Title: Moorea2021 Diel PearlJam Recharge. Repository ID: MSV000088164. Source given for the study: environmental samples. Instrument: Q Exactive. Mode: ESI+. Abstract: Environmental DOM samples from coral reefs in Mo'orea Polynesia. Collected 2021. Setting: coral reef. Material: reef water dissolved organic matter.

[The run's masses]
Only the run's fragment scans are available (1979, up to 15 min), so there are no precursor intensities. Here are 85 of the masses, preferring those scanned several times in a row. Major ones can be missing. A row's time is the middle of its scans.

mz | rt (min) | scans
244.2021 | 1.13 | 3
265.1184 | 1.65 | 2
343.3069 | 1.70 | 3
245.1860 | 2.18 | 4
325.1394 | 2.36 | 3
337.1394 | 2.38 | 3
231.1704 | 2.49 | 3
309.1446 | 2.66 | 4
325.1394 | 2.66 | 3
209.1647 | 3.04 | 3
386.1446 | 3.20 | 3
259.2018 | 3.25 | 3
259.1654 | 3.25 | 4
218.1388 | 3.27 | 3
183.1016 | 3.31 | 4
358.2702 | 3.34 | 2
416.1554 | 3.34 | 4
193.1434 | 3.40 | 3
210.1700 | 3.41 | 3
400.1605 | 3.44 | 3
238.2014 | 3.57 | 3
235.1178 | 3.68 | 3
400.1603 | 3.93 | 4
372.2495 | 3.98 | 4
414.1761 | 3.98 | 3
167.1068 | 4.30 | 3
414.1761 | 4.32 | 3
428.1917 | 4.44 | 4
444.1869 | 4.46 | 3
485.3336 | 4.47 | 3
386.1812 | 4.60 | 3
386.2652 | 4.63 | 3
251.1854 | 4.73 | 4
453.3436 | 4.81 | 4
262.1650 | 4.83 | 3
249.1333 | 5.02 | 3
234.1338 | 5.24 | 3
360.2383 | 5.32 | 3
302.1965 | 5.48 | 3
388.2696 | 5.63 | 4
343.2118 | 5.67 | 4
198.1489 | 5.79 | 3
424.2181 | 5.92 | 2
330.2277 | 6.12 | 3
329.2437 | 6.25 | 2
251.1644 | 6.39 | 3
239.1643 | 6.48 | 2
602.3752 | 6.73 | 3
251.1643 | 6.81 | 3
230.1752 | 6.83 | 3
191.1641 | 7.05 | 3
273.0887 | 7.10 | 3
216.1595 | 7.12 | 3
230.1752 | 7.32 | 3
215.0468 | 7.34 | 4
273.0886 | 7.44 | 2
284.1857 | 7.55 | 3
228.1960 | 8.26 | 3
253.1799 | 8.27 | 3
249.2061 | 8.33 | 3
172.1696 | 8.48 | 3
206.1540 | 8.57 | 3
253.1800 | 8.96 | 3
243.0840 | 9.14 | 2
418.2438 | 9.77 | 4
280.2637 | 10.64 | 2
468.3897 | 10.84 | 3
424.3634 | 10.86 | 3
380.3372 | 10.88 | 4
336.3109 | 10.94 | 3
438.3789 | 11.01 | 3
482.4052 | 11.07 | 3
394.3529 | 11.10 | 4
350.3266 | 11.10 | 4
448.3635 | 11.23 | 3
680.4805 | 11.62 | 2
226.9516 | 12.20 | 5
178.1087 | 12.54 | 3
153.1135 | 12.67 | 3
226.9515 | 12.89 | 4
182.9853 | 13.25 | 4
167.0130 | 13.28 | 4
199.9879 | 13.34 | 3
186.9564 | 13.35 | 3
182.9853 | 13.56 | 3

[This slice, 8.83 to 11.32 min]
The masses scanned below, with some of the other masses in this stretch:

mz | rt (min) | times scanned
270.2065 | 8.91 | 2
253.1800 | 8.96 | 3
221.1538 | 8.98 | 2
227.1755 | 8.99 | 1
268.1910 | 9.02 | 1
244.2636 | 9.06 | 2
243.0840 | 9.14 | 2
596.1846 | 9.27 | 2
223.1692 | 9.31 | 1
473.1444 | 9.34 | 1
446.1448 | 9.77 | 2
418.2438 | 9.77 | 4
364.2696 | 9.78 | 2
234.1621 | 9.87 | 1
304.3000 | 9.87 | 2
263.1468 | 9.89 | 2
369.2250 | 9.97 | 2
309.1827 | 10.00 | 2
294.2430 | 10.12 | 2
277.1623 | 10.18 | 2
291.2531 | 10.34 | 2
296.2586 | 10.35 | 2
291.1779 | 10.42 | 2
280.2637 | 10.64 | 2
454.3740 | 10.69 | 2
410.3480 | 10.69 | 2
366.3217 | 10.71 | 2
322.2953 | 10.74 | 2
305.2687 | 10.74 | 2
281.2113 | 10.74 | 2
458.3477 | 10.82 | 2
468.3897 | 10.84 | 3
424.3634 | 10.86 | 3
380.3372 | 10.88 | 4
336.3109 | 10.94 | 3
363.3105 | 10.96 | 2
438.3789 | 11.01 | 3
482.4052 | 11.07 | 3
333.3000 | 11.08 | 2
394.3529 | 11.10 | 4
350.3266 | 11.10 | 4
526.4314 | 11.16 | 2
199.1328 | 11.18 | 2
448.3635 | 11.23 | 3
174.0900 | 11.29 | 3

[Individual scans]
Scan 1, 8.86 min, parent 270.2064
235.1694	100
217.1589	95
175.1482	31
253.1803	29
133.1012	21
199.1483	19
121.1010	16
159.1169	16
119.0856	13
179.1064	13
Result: Ion C15H28NO3+, likely [M+NH4]+ of C15H24O3; structure open.
Annotated peaks:
- 253.1803 = C15H25O3+ (NH3 lost)
- 235.1694 = C15H23O2+ (H2O + NH3 lost)
- 217.1589 = C15H21O+ (2 H2O + NH3 lost)
- 199.1483 = C15H19+
- 175.1482 = C13H19+
- 159.1169 = C12H15+
- 133.1012 = C10H13+
- 121.1010 = C9H13+
- 119.0856 = C9H11+

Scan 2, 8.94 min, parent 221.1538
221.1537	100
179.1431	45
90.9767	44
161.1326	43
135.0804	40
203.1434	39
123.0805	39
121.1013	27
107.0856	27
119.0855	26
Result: The ion is C14H21O2+.
Annotated peaks:
- 221.1537 = precursor
- 203.1434 = C14H19O+ (H2O lost)
- 179.1431 = C12H19O+ (C2H2O lost)
- 161.1326 = C12H17+ (C2H4O2 lost)
- 135.0804 = C9H11O+ (C5H10O lost)
- 123.0805 = C8H11O+ (C6H10O lost)
- 121.1013 = C9H13+
- 119.0855 = C9H11+
- 107.0856 = C8H11+

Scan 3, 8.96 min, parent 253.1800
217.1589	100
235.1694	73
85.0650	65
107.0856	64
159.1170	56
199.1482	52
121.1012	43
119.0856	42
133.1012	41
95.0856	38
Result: Elutes with scan 1, and the two masses fit one molecule, C15H24O3, as [M+NH4]+ there and [M+H]+ here. The ion is then C15H25O3+.
Annotated peaks:
- 235.1694 = C15H23O2+ (H2O lost)
- 217.1589 = C15H21O+ (2 H2O lost)
- 199.1482 = C15H19+ (3 H2O lost)
- 159.1170 = C12H15+
- 133.1012 = C10H13+
- 121.1012 = C9H13+
- 119.0856 = C9H11+
- 107.0856 = C8H11+
- 95.0856 = C7H11+
- 85.0650 = C5H9O+

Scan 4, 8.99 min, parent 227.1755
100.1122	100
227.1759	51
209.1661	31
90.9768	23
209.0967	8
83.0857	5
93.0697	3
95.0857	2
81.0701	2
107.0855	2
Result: Tentatively 1,8-diazacyclotetradecane-2,7-dione, O=C1CCCCC(=O)NCCCCCCN1 (C12H22N2O2, [M+H]+).
Ranked candidates for C12H22N2O2 [M+H]+:
- 1,8-diazacyclotetradecane-2,7-dione, O=C1CCCCC(=O)NCCCCCCN1, p=0.65
- not listed, p=0.35
Annotated peaks:
- 227.1759 = precursor
- 100.1122 = C6H14N+
- 83.0857 = C6H11+

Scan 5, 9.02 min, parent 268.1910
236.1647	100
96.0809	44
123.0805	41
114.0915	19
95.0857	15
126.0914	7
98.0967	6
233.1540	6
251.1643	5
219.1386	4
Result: The ion is C15H26NO3+.
Annotated peaks:
- 251.1643 = C15H23O3+ (NH3 lost)
- 236.1647 = C14H22NO2+ (CH4O lost)
- 233.1540 = C15H21O2+ (H2O + NH3 lost)
- 126.0914 = C7H12NO+
- 123.0805 = C8H11O+
- 114.0915 = C6H12NO+
- 98.0967 = C6H12N+
- 96.0809 = C6H10N+
- 95.0857 = C7H11+

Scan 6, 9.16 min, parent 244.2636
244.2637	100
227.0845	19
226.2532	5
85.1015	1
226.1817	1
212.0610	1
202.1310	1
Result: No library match. Formula: undetermined. Precursor loses H2O to 226.2532. Fragments with one fitting formula: 85.1015 C6H13+.

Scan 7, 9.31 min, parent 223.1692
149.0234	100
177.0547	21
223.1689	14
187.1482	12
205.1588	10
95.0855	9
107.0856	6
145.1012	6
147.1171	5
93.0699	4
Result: The ion is C14H23O2+. Much of the strong signal is not assigned to this ion.

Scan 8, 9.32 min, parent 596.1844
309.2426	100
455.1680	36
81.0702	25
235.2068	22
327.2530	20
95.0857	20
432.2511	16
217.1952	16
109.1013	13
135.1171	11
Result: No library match. Formula: undetermined. Fragments with one fitting formula: 135.1171 C10H15+, 109.1013 C8H13+, 95.0857 C7H11+, 81.0702 C6H9+.

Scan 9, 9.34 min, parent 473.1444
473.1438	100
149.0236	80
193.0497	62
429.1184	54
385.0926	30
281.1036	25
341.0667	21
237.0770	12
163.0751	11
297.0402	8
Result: [M+H]+ of C24H24O10; a weak lead is O=C1OCCOCCOC(=O)c2ccc(cc2)C(=O)OCCOCCOC(=O)c2ccc1cc2 or something close to it.
Ranked candidates for C24H24O10 [M+H]+:
- O=C1OCCOCCOC(=O)c2ccc(cc2)C(=O)OCCOCCOC(=O)c2ccc1cc2, p=0.26
- O=C1OCCOCCOC(=O)c2ccccc2C(=O)OCCOCCOC(=O)c2ccccc21, p=0.06
- not listed, p=0.68
Annotated peaks:
- 473.1438 = precursor
- 429.1184 = C22H21O9+ (C2H4O lost)
- 385.0926 = C20H17O8+ (C4H8O2 lost)
- 341.0667 = C18H13O7+
- 297.0402 = C16H9O6+
- 237.0770 = C12H13O5+
- 193.0497 = C10H9O4+
- 163.0751 = C10H11O2+
- 149.0236 = C8H5O3+

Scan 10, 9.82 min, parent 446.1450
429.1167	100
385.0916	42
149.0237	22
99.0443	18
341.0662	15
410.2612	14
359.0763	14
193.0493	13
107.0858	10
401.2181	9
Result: Ion C22H24NO9+, likely [M+NH4]+ of C22H20O9; structure open.
Ranked candidates for C22H20O9 [M+NH4]+:
- O=C1OCCOCCOC(=O)c2ccc(cc2)C(=O)OCCOC(=O)c2ccc1cc2, p=0.26
- O=C1OCCOCCOC(=O)c2cccc(c2)C(=O)OCCOC(=O)c2cccc1c2, p=0.12
- O=C1OCCOCCOC(=O)c2ccccc2C(=O)OCCOC(=O)c2ccccc21, p=0.09
- not listed, p=0.53
Annotated peaks:
- 385.0916 = C20H17O8+ (C2H7NO lost)
- 359.0763 = C18H15O8+ (C4H9NO lost)
- 341.0662 = C18H13O7+
- 193.0493 = C10H9O4+
- 149.0237 = C8H5O3+
- 107.0858 = C8H11+
- 99.0443 = C5H7O2+

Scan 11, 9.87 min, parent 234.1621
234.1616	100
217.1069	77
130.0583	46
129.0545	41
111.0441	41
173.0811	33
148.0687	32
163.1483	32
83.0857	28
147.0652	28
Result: Best ion formula, uncertain: C12H25ClNO+. This scan alone may not settle the call. Much of the strong signal is not assigned to this ion.

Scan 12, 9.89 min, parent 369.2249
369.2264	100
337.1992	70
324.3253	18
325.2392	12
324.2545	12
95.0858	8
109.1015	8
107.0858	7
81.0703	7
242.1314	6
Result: Ion C18H34NaO6+, likely [M+Na]+ of C18H34O6; structure open.
Annotated peaks:
- 369.2264 = precursor
- 337.1992 = C17H30NaO5+ (CH4O lost)
- 109.1015 = C8H13+
- 107.0858 = C8H11+
- 95.0858 = C7H11+
- 81.0703 = C6H9+

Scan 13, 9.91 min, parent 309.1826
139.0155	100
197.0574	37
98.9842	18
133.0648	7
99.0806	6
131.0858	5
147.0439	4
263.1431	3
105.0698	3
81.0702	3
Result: Best ion formula, uncertain: C14H30O5P+.
Annotated peaks:
- 197.0574 = C6H14O5P+
- 139.0155 = C3H8O4P+
- 133.0648 = C9H9O+
- 131.0858 = C10H11+
- 99.0806 = C6H11O+
- 98.9842 = H4O4P+

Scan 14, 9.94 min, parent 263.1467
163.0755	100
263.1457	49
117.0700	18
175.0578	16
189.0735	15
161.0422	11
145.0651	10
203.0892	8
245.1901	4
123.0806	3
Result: Best ion formula, uncertain: C16H23OS+. This scan alone may not settle the call.

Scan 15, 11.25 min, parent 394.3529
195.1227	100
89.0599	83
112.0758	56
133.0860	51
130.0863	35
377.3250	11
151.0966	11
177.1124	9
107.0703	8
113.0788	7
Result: The ion is C21H48NO5+. This scan alone may not settle the call.
Annotated peaks:
- 195.1227 = C8H19O5+
- 151.0966 = C6H15O4+
- 107.0703 = C4H11O3+

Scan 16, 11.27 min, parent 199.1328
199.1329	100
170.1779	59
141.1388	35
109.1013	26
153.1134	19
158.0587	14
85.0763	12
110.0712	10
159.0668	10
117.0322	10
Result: The ion is C11H19O3+. May be an in-source fragment.

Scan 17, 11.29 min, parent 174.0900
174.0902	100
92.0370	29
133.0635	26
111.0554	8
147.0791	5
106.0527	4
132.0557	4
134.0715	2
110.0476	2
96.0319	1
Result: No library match. Formula: undetermined. Precursor loses HCN to 147.0791. Fragments with one fitting formula: 134.0715 C7H8N3+, 132.0557 C7H6N3+.

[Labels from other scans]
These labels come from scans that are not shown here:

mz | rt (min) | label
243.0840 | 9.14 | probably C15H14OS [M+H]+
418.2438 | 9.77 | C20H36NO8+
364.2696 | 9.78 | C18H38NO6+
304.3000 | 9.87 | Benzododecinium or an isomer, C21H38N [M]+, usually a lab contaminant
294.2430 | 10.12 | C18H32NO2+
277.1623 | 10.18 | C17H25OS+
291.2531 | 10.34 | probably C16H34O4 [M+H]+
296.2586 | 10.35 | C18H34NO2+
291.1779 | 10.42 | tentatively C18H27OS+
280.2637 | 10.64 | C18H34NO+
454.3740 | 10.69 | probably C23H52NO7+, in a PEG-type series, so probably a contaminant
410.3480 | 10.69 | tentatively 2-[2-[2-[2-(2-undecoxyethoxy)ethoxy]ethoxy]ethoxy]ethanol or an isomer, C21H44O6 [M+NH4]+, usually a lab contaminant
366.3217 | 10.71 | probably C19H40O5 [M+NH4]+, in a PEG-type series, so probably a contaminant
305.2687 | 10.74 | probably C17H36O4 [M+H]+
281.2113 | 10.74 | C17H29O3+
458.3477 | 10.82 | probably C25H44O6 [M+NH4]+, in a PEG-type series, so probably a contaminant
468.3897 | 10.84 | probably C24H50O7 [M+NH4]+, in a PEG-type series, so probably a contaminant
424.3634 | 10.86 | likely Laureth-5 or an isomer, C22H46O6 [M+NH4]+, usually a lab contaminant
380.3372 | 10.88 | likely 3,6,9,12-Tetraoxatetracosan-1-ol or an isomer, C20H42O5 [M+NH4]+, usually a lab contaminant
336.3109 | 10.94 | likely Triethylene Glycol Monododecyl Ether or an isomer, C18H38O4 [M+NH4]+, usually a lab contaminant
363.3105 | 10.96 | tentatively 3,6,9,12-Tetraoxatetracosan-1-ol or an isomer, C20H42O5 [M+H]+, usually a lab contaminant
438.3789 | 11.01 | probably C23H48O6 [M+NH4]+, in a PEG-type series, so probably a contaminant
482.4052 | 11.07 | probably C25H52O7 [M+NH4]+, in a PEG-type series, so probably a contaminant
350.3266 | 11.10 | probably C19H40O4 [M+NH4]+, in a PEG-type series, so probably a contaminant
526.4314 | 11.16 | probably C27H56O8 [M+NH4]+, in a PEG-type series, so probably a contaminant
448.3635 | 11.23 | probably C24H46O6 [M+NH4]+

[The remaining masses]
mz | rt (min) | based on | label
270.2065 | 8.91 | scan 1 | probably C15H24O3 [M+NH4]+
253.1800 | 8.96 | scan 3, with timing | probably [M+H]+ of the molecule that gives 270.2065 (C15H24O3)
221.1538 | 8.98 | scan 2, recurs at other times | C14H21O2+ (perhaps background, or a peak's tail)
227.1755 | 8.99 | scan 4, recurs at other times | tentatively 1,8-diazacyclotetradecane-2,7-dione, C12H22N2O2 [M+H]+, usually a lab contaminant (perhaps background, or a peak's tail)
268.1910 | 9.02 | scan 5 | C15H26NO3+
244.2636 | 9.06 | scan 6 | unlabelled
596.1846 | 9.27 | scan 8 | unlabelled
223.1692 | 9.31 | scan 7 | probably C14H23O2+ (the spectrum may be mixed)
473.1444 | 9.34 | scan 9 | tentatively O=C1OCCOCCOC(=O)c2ccc(cc2)C(=O)OCCOCCOC(=O)c2ccc1cc2 or an isomer, C24H24O10 [M+H]+, usually a lab contaminant
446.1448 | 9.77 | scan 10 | probably C22H20O9 [M+NH4]+
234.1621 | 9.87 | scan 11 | tentatively C12H25ClNO+ (the spectrum may be mixed)
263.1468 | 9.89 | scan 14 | tentatively C16H23OS+
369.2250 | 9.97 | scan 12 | probably C18H34O6 [M+Na]+
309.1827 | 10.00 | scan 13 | tentatively C14H30O5P+
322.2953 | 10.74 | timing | probably [M+NH4]+ of the molecule that gives 305.2687 (C17H36O4)
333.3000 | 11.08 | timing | probably [M+H]+ of the molecule that gives 350.3266 (C19H40O4), in a PEG-type series, so probably a contaminant
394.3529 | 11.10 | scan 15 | probably C21H48NO5+, in a PEG-type series, so probably a contaminant
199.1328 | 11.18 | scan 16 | probably C11H19O3+
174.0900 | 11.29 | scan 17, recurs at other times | unlabelled (perhaps background, or a peak's tail)

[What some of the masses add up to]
- At 8.91 min, 2 masses probably come from one molecule, C15H24O3: 270.2065 [M+NH4]+ and 253.1800 [M+H]+.
- At 10.74 min, 2 masses probably come from one molecule, C17H36O4: 305.2687 [M+H]+ and 322.2953 [M+NH4]+.
- At 11.10 min, 2 masses probably come from one molecule, C19H40O4, in a PEG-type series, so probably a contaminant: 350.3266 [M+NH4]+ and 333.3000 [M+H]+.